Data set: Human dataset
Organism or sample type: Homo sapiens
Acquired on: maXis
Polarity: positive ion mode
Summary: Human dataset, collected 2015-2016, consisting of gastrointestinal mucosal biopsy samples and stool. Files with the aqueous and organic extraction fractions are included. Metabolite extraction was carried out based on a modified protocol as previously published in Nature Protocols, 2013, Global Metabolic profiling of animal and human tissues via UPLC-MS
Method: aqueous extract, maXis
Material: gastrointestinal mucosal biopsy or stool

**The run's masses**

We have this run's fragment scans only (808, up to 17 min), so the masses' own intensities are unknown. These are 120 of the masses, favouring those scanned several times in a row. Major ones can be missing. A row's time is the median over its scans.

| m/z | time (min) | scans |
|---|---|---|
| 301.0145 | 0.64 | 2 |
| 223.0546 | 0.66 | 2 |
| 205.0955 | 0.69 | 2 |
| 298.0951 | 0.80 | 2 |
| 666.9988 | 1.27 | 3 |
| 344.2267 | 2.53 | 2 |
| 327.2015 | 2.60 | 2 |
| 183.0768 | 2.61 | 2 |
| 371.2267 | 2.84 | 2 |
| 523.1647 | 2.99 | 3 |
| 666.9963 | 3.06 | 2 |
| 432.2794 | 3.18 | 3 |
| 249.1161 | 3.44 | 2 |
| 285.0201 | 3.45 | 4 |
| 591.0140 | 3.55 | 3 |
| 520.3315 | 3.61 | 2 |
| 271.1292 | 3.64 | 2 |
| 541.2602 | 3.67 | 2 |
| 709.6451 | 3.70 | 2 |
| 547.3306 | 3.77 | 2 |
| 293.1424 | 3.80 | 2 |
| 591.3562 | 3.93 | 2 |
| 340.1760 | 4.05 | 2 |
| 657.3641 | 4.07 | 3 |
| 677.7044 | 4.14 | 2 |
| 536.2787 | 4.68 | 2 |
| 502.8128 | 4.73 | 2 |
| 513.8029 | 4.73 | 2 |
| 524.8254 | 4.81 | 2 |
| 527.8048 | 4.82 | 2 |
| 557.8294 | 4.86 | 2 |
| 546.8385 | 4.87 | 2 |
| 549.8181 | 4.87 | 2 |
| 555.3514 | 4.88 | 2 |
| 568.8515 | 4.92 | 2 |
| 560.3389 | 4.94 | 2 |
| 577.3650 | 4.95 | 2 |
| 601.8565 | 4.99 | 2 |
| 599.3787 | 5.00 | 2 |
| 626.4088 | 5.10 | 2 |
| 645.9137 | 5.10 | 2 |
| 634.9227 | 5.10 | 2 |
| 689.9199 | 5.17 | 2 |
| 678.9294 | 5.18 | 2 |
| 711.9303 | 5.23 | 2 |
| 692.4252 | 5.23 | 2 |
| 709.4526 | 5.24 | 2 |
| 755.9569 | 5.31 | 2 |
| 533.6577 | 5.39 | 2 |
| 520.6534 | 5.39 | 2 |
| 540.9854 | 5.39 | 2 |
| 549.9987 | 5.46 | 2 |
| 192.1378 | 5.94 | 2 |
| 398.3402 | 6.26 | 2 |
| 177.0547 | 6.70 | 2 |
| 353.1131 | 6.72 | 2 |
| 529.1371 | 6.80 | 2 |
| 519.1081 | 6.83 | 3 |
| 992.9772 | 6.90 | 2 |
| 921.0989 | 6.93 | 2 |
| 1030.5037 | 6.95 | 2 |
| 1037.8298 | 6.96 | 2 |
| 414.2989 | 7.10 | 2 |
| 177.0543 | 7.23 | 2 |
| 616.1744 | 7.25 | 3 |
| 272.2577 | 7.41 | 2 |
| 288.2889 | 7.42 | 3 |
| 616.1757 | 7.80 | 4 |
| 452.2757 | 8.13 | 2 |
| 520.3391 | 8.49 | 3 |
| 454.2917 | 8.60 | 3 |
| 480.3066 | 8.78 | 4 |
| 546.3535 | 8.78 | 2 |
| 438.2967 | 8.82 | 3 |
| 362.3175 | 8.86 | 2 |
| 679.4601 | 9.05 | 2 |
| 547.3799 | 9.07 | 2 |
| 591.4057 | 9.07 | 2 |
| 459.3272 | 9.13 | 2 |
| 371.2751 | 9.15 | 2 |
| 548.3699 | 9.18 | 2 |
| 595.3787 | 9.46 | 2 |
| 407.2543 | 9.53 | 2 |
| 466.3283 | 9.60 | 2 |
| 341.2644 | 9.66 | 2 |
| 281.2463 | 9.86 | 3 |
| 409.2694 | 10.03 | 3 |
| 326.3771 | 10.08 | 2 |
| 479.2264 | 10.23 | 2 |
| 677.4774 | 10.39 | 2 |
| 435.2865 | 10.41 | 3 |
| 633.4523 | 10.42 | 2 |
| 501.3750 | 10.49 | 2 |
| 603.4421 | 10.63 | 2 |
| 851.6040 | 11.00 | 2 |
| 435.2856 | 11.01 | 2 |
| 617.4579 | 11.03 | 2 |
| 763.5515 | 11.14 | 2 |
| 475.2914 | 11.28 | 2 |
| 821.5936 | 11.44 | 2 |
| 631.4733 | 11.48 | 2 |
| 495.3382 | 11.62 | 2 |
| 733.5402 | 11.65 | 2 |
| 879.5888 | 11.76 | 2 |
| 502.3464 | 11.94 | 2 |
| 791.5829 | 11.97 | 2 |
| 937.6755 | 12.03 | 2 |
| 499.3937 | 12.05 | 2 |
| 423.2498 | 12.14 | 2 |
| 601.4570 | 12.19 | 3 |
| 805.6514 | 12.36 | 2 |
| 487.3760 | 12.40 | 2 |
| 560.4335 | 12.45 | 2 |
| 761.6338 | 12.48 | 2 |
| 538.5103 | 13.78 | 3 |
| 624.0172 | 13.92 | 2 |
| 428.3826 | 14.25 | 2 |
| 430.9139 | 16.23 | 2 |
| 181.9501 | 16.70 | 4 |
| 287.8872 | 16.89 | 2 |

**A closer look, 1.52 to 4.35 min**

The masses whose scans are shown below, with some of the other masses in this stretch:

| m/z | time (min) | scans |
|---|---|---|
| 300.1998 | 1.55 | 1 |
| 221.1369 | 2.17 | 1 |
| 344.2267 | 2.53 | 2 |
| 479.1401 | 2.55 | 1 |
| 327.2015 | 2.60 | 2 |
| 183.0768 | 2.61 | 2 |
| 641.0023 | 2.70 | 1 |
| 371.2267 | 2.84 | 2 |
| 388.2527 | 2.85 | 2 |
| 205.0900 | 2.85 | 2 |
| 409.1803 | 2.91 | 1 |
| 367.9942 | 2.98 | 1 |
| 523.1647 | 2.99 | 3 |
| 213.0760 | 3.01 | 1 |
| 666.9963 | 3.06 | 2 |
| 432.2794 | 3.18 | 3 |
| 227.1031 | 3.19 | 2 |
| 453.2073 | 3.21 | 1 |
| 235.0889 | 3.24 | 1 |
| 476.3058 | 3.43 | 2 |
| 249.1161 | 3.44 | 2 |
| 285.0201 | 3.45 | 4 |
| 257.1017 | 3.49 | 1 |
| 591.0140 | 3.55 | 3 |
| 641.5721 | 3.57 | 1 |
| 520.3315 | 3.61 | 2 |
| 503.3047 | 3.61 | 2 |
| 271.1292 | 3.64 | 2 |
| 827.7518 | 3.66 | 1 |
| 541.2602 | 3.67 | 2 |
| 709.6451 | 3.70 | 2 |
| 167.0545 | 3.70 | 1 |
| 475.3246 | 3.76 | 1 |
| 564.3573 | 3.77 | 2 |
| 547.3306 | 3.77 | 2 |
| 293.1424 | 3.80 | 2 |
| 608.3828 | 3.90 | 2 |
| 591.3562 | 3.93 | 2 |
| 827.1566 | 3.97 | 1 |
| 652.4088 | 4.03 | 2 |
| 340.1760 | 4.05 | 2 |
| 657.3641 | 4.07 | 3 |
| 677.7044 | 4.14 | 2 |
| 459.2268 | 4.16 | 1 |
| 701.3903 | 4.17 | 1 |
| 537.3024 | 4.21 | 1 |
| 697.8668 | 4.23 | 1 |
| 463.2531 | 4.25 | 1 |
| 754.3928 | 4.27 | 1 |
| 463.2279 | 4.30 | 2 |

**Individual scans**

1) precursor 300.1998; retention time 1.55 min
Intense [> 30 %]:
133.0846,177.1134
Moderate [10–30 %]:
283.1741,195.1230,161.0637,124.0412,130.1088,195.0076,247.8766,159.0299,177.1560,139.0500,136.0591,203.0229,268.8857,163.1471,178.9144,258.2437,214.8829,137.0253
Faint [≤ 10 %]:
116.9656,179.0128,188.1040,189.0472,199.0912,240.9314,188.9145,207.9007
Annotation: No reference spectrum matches. No formula scored well. Precursor loses NH3 to 283.1741.

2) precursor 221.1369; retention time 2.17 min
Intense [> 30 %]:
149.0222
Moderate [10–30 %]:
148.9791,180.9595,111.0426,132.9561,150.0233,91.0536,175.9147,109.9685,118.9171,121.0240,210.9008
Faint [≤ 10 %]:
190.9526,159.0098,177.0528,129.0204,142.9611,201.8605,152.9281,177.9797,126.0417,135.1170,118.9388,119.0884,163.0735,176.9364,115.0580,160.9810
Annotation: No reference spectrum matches. No formula scored well. Small ions: 135.1170 C10H15+, 91.0536 C7H7+.

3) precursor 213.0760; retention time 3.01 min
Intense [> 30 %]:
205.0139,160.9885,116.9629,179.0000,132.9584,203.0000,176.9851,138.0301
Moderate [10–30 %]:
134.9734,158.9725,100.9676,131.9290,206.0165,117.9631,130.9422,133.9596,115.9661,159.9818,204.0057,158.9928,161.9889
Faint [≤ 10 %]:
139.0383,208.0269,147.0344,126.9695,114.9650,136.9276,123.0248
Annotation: Probably not a sample metabolite as such: calcium adduct ion, CaC7H18O3Na+.

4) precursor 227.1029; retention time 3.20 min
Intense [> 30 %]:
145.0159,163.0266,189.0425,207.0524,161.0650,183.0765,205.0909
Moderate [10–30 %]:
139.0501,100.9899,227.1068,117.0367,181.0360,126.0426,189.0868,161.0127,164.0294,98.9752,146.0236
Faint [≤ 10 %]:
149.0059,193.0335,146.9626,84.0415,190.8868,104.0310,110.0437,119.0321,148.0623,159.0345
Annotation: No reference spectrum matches. Ranked ion formulas (unconfirmed): C10H15N2O4+, score 0.08.

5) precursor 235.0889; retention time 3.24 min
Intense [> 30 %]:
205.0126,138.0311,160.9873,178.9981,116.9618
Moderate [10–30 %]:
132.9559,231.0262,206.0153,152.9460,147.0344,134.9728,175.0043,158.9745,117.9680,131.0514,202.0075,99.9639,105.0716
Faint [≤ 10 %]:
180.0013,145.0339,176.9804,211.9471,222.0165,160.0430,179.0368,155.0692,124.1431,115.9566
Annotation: Probably not a sample metabolite as such: iron adduct ion, FeC11H19N2+. A better scan would help confirm this.

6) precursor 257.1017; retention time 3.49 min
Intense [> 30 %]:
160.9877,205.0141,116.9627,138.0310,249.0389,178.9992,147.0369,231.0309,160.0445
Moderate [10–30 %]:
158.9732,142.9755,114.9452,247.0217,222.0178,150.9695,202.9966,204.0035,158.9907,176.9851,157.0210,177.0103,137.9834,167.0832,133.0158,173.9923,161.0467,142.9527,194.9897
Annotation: Reads as metal adduct ion. A better scan would help confirm this.

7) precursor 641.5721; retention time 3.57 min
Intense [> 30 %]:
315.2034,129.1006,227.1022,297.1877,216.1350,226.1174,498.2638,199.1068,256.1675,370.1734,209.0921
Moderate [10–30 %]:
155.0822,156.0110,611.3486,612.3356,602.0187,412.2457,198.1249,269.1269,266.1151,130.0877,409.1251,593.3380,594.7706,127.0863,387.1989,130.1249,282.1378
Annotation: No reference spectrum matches. No formula scored well.

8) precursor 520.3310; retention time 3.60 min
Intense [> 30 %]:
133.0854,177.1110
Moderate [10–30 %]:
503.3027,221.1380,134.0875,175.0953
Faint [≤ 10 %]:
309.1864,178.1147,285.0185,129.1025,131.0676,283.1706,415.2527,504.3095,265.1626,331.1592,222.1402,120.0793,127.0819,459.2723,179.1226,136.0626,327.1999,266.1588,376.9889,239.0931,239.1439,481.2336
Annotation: Likely undecaethylene glycol, OCCOCCOCCOCCOCCOCCOCCOCCOCCOCCOCCO (C22H46O12, [M+NH4]+). Likely class: Organooxygen compounds.
Candidates for C22H46O12 [M+NH4]+, with the chance of each: undecaethylene glycol, OCCOCCOCCOCCOCCOCCOCCOCCOCCOCCOCCO, p=0.85 | something else, p=0.15
Annotated peaks: 503.3027: C22H47O12+ (loss of NH3) | 415.2527: C18H39O10+ (piece *OCCOCCOCCOCCOCCOCCOCCOCCOCCO) | 331.1592: C12H27O10+ | 327.1999: C14H31O8+ (piece *OCCOCCOCCOCCOCCOCCOCCO) | 283.1706: C19H23O2+ | 266.1588: C11H24NO6+ | 265.1626: C12H25O6+ (piece *CCOCCOCCOCCOCCOCCO) | 221.1380: C10H21O5+ (piece *CCOCCOCCOCCOCCO) | 177.1110: C8H17O4+ (piece *CCOCCOCCOCCO) | 175.0953: C8H15O4+ | 133.0854: C6H13O3+ (piece *CCOCCOCCO)

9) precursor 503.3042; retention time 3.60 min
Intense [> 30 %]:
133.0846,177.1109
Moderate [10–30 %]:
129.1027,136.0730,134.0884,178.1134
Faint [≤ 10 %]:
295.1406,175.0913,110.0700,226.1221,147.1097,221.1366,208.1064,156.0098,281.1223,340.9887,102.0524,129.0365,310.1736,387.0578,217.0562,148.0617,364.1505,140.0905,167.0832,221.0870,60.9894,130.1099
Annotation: Comes out with scan 8, and together they fit one molecule, C22H46O12, as [M+NH4]+ there and [M+H]+ here. Without that clue: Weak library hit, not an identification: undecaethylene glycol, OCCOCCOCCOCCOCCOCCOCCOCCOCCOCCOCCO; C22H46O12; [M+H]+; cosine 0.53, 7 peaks. No formula scored well. Small ions: 129.1027 C6H13N2O+.

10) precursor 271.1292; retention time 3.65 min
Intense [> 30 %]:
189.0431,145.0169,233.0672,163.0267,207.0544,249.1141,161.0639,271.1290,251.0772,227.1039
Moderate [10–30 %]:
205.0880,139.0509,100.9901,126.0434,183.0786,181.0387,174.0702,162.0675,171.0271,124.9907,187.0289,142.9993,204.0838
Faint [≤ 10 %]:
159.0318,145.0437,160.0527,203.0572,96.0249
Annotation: Probably not a sample metabolite as such: calcium adduct ion, CaC9H24N2O3Na+.

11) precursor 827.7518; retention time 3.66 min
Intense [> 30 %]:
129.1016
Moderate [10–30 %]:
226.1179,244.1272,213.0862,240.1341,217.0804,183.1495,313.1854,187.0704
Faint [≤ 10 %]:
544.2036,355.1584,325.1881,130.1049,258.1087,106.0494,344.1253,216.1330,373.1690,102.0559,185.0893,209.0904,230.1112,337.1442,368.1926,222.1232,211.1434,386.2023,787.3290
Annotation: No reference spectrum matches. No formula scored well. Small ions: 106.0494 C3H8NO3+, 102.0559 C4H8NO2+.

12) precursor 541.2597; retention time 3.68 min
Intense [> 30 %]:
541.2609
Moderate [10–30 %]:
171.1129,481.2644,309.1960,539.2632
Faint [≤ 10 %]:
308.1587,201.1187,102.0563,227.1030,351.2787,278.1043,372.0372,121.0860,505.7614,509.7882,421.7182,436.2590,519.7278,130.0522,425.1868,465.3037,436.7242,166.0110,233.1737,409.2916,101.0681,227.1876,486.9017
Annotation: Elutes with scan 8, and together they fit one molecule, C22H46O12, as [M+NH4]+ there and [M+K]+ here. That would make the ion C22H46KO12+.

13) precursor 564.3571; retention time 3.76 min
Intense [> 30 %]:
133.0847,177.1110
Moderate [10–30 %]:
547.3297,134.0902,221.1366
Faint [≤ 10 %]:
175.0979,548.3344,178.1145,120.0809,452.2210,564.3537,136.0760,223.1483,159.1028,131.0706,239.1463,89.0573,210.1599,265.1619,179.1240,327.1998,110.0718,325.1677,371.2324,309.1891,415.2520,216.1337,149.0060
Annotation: Likely dodecaethylene glycol, OCCOCCOCCOCCOCCOCCOCCOCCOCCOCCOCCOCCO (C24H50O13, [M+NH4]+). Likely class: Organooxygen compounds.
Candidates for C24H50O13 [M+NH4]+, with the chance of each: dodecaethylene glycol, OCCOCCOCCOCCOCCOCCOCCOCCOCCOCCOCCOCCO, p=0.78 | something else, p=0.22
Annotated peaks: 564.3537: C24H54NO13+ (precursor) | 547.3297: C24H51O13+ (loss of NH3) | 327.1998: C14H31O8+ (piece *OCCOCCOCCOCCOCCOCCOCCO) | 309.1891: C14H29O7+ (piece *CCOCCOCCOCCOCCOCCOCCO) | 265.1619: C12H25O6+ (piece *CCOCCOCCOCCOCCOCCO) | 239.1463: C10H23O6+ (piece *OCCOCCOCCOCCOCCO) | 223.1483: C17H19+ | 221.1366: C10H21O5+ (piece *CCOCCOCCOCCOCCO) | 177.1110: C8H17O4+ (piece *CCOCCOCCOCCO) | 133.0847: C6H13O3+ (piece *CCOCCOCCO) | 131.0706: C6H11O3+

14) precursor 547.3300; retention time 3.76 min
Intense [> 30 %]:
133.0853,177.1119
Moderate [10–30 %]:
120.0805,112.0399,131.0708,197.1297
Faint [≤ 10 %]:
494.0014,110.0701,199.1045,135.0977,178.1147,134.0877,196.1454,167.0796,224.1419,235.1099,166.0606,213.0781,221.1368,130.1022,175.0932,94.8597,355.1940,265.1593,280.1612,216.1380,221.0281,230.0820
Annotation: Elutes with scan 13, and the two masses fit one molecule, C24H50O13, as [M+NH4]+ there and [M+H]+ here. Without that clue: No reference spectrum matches. No formula scored well. Small ions: 120.0805 C8H10N+, 112.0399 C5H6NO2+.

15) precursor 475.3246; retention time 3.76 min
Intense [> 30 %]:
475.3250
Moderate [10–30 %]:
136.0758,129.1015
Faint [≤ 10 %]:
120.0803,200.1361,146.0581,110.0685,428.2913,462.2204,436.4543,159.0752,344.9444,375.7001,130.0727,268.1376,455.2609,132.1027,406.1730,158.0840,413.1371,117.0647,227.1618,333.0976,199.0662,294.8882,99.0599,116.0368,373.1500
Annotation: Tentatively O=C1CCCCCNC(=O)CCCCCNC(=O)CCCCCNC(=O)CCCCCN1 (C24H44N4O4, [M+Na]+). This ion alone may not settle the call.
Annotated peaks: 475.3250: C24H44N4NaO4+ (precursor) | 200.1361: C7H19N3NaO2+ | 159.0752: C6H11N2O3+ | 146.0581: C7H9NNaO+ | 136.0758: C8H10NO+ | 132.1027: C6H14NO2+ | 129.1015: C6H13N2O+ | 120.0803: C8H10N+ | 117.0647: C4H9N2O2+ | 110.0685: C3H9N3Na+

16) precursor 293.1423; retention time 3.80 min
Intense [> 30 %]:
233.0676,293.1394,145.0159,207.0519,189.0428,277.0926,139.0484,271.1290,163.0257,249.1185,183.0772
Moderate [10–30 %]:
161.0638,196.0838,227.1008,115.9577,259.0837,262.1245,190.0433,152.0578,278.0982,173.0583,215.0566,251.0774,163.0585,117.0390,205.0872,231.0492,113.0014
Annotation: Probably not a sample metabolite as such: calcium adduct ion, CaC15H25O3+.

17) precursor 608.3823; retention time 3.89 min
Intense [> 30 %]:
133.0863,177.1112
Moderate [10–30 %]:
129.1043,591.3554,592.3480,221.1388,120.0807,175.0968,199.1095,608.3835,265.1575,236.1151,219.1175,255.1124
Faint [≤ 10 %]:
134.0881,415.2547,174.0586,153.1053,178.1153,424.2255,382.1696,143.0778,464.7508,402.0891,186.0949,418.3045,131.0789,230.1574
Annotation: [M+NH4]+ of C26H54O14: HO-PEG13-OH, OCCOCCOCCOCCOCCOCCOCCOCCOCCOCCOCCOCCOCCO. Likely class: Organooxygen compounds.
Candidates for C26H54O14 [M+NH4]+, with the chance of each: HO-PEG13-OH, OCCOCCOCCOCCOCCOCCOCCOCCOCCOCCOCCOCCOCCO, p=1.00 | something else, p=0.00
Annotated peaks: 608.3835: C26H58NO14+ (precursor) | 592.3480: C25H54NO14+ (loss of CH4) | 591.3554: C26H55O14+ (loss of NH3) | 415.2547: C18H39O10+ (piece *OCCOCCOCCOCCOCCOCCOCCOCCOCCO) | 265.1575: C19H21O+ | 221.1388: C10H21O5+ (piece *CCOCCOCCOCCOCCO) | 219.1175: C17H15+ | 199.1095: C14H15O+ | 177.1112: C8H17O4+ (piece *CCOCCOCCOCCO) | 175.0968: C8H15O4+ | 133.0863: C6H13O3+ (piece *CCOCCOCCO)

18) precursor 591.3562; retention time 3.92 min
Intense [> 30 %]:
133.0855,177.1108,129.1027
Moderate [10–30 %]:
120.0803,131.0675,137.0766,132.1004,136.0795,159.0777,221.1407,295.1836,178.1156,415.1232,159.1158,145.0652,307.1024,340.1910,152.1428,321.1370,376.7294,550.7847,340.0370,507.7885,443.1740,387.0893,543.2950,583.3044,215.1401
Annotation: Elutes with scan 17, and together they fit one molecule, C26H54O14, as [M+NH4]+ there and [M+H]+ here. Without that clue: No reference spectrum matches. No formula scored well. Small ions: 152.1428 C10H18N+, 129.1027 C6H13N2O+, 120.0803 C8H10N+. Often a marker: 120.0803 (phenylalanine immonium); isomers are possible.

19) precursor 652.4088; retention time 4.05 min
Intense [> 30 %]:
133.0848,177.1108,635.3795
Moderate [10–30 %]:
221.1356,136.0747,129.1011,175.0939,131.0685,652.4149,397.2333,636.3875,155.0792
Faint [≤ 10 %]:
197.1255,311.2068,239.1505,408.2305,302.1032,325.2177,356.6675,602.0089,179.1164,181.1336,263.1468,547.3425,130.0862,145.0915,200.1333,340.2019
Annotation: Likely HO-PEG14-OH, OCCOCCOCCOCCOCCOCCOCCOCCOCCOCCOCCOCCOCCOCCO (C28H58O15, [M+NH4]+). Likely class: Organooxygen compounds.
Candidates for C28H58O15 [M+NH4]+, with the chance of each: HO-PEG14-OH, OCCOCCOCCOCCOCCOCCOCCOCCOCCOCCOCCOCCOCCOCCO, p=0.85 | something else, p=0.15
Annotated peaks: 652.4149: C28H62NO15+ (precursor) | 635.3795: C28H59O15+ (loss of NH3) | 325.2177: C22H29O2+ | 311.2068: C14H31O7+ (piece *CCOCCOCCOCCOCCOCCOCCO) | 302.1032: C16H16NO5+ | 263.1468: C12H23O6+ | 177.1108: C8H17O4+ (piece *CCOCCOCCOCCO) | 133.0848: C6H13O3+ (piece *CCOCCOCCO) | 131.0685: C6H11O3+

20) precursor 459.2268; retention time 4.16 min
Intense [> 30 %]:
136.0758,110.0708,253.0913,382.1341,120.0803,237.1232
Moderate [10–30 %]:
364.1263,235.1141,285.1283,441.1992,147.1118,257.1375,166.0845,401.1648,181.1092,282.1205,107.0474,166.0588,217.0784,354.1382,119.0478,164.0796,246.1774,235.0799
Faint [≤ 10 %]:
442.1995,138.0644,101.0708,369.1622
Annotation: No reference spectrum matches. Ranked ion formulas (unconfirmed): C20H35N4O6S+, score 0.19. Small ions: 147.1118 C6H15N2O2+, 120.0803 C8H10N+, 101.0708 C4H9N2O+. Often a marker: 120.0803 (phenylalanine immonium); isomers are possible.

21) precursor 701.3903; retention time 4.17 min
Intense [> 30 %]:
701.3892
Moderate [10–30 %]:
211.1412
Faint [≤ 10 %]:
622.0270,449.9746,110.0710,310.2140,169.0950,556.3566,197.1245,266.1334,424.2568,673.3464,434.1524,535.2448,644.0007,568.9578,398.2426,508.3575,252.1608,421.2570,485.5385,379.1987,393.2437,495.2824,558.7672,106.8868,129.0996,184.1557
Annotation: Ion formula probably C30H62NaO16+. This ion alone may not settle the call.

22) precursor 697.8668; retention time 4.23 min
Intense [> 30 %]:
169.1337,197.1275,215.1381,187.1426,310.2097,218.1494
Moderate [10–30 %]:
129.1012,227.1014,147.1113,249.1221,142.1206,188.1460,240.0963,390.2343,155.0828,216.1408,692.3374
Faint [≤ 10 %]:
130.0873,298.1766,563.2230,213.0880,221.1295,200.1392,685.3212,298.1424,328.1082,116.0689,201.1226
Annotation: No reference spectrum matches. No formula scored well. Small ions: 147.1113 C6H15N2O2+, 116.0689 C5H10NO2+.

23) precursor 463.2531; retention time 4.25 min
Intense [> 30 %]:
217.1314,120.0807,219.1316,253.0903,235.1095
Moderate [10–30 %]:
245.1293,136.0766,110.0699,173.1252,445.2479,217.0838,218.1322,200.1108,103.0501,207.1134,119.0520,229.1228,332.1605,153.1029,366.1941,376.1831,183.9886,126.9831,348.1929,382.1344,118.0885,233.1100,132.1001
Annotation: Ion formula probably C23H35N4O6+.
Annotated peaks: 376.1831: C19H26N3O5+ (loss of C4H9NO) | 332.1605: C17H22N3O4+ | 253.0903: C10H13N4O4+ | 245.1293: C14H17N2O2+ | 229.1228: C15H17O2+ | 219.1316: C9H19N2O4+ | 217.1314: C13H17N2O+ | 207.1134: C11H15N2O2+ | 153.1029: C8H13N2O+ | 136.0766: C8H10NO+ | 120.0807: C8H10N+ | 110.0699: C5H8N3+ | 103.0501: C3H7N2O2+

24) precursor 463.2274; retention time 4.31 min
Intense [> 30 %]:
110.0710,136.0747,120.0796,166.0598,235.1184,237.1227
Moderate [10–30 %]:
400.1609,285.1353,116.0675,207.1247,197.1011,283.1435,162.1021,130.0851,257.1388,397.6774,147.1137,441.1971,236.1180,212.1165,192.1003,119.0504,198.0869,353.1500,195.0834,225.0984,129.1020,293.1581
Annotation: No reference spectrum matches. Ranked ion formulas (unconfirmed): C20H35N2O10+, score 0.23.

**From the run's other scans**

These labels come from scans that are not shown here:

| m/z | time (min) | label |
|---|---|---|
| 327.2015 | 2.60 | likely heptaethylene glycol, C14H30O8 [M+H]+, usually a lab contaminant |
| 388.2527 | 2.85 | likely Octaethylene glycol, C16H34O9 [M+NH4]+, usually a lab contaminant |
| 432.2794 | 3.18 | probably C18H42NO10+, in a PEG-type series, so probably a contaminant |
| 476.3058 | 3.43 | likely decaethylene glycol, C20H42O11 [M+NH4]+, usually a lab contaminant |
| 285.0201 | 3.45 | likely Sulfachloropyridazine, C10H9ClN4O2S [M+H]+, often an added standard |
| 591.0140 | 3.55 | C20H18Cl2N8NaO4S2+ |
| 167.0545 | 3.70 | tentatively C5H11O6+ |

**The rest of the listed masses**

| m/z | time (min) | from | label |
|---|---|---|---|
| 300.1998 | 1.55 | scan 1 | unlabelled |
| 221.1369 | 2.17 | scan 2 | unlabelled |
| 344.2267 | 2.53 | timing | probably [M+NH4]+ of the molecule that gives 327.2015 (likely heptaethylene glycol), usually a lab contaminant |
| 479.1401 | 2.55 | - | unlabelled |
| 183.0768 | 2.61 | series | probably an ethoxylated polymer, in a series with steps of C2H4O |
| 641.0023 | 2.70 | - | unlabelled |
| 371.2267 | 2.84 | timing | probably [M+H]+ of the molecule that gives 388.2527 (likely Octaethylene glycol), usually a lab contaminant |
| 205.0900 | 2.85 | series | probably an ethoxylated polymer, in a series with steps of C2H4O |
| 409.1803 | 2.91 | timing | probably [M+K]+ of the molecule that gives 388.2527 (likely Octaethylene glycol), usually a lab contaminant |
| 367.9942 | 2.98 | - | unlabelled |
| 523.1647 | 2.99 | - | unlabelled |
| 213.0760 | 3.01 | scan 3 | probably a calcium adduct ion |
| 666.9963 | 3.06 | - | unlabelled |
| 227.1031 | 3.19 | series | probably an ethoxylated polymer, in a series with steps of C2H4O |
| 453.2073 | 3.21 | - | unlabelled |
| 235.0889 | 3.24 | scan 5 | probably an iron adduct ion |
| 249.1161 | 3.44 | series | probably an ethoxylated polymer, in a series with steps of C2H4O |
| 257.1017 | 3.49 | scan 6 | probably a metal adduct ion |
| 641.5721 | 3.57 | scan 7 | unlabelled |
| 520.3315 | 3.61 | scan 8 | likely undecaethylene glycol, C22H46O12 [M+NH4]+, usually a lab contaminant |
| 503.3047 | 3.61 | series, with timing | probably [M+H]+ of the molecule that gives 520.3315 (likely undecaethylene glycol), usually a lab contaminant |
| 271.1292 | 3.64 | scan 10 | probably a calcium adduct ion, in a PEG-type series, so probably a contaminant |
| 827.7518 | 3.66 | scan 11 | unlabelled |
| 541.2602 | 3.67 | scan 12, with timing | probably [M+K]+ of the molecule that gives 520.3315 (likely undecaethylene glycol), usually a lab contaminant |
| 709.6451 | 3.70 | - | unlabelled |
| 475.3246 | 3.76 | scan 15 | tentatively O=C1CCCCCNC(=O)CCCCCNC(=O)CCCCCNC(=O)CCCCCN1, C24H44N4O4 [M+Na]+, usually a lab contaminant |
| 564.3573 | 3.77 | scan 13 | likely dodecaethylene glycol, C24H50O13 [M+NH4]+, usually a lab contaminant |
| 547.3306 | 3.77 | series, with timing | probably [M+H]+ of the molecule that gives 564.3573 (likely dodecaethylene glycol), usually a lab contaminant |
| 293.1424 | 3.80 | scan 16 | probably a calcium adduct ion, in a PEG-type series, so probably a contaminant |
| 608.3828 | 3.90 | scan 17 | HO-PEG13-OH, C26H54O14 [M+NH4]+, usually a lab contaminant |
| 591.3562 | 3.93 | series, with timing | probably [M+H]+ of the molecule that gives 608.3828 (HO-PEG13-OH), usually a lab contaminant |
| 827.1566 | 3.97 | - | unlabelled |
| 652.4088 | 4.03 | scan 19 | likely HO-PEG14-OH, C28H58O15 [M+NH4]+, usually a lab contaminant |
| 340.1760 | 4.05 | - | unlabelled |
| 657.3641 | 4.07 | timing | probably [M+Na]+ of the molecule that gives 652.4088 (likely HO-PEG14-OH), usually a lab contaminant |
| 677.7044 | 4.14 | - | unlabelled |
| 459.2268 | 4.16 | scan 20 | unlabelled |
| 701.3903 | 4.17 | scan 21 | tentatively C30H62NaO16+ |
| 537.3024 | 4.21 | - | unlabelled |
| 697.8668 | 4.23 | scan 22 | unlabelled |
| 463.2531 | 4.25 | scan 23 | tentatively C23H35N4O6+ |
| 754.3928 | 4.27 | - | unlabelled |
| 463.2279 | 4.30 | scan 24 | unlabelled |

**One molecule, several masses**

- At 2.60 min, 2 masses probably come from one molecule, likely heptaethylene glycol (C14H30O8), usually a lab contaminant: 327.2015 [M+H]+ and 344.2267 [M+NH4]+.
- At 2.85 min, 3 masses probably come from one molecule, likely Octaethylene glycol (C16H34O9), usually a lab contaminant: 388.2527 [M+NH4]+, 371.2267 [M+H]+ and 409.1803 [M+K]+.
- At 3.61 min, 3 masses probably come from one molecule, likely undecaethylene glycol (C22H46O12), usually a lab contaminant: 520.3315 [M+NH4]+, 503.3047 [M+H]+ and 541.2602 [M+K]+.
- At 3.77 min, 2 masses probably come from one molecule, likely dodecaethylene glycol (C24H50O13), usually a lab contaminant: 564.3573 [M+NH4]+ and 547.3306 [M+H]+.
- At 3.90 min, 2 masses probably come from one molecule, HO-PEG13-OH (C26H54O14), usually a lab contaminant: 608.3828 [M+NH4]+ and 591.3562 [M+H]+.
- At 4.03 min, 2 masses probably come from one molecule, likely HO-PEG14-OH (C28H58O15), usually a lab contaminant: 652.4088 [M+NH4]+ and 657.3641 [M+Na]+.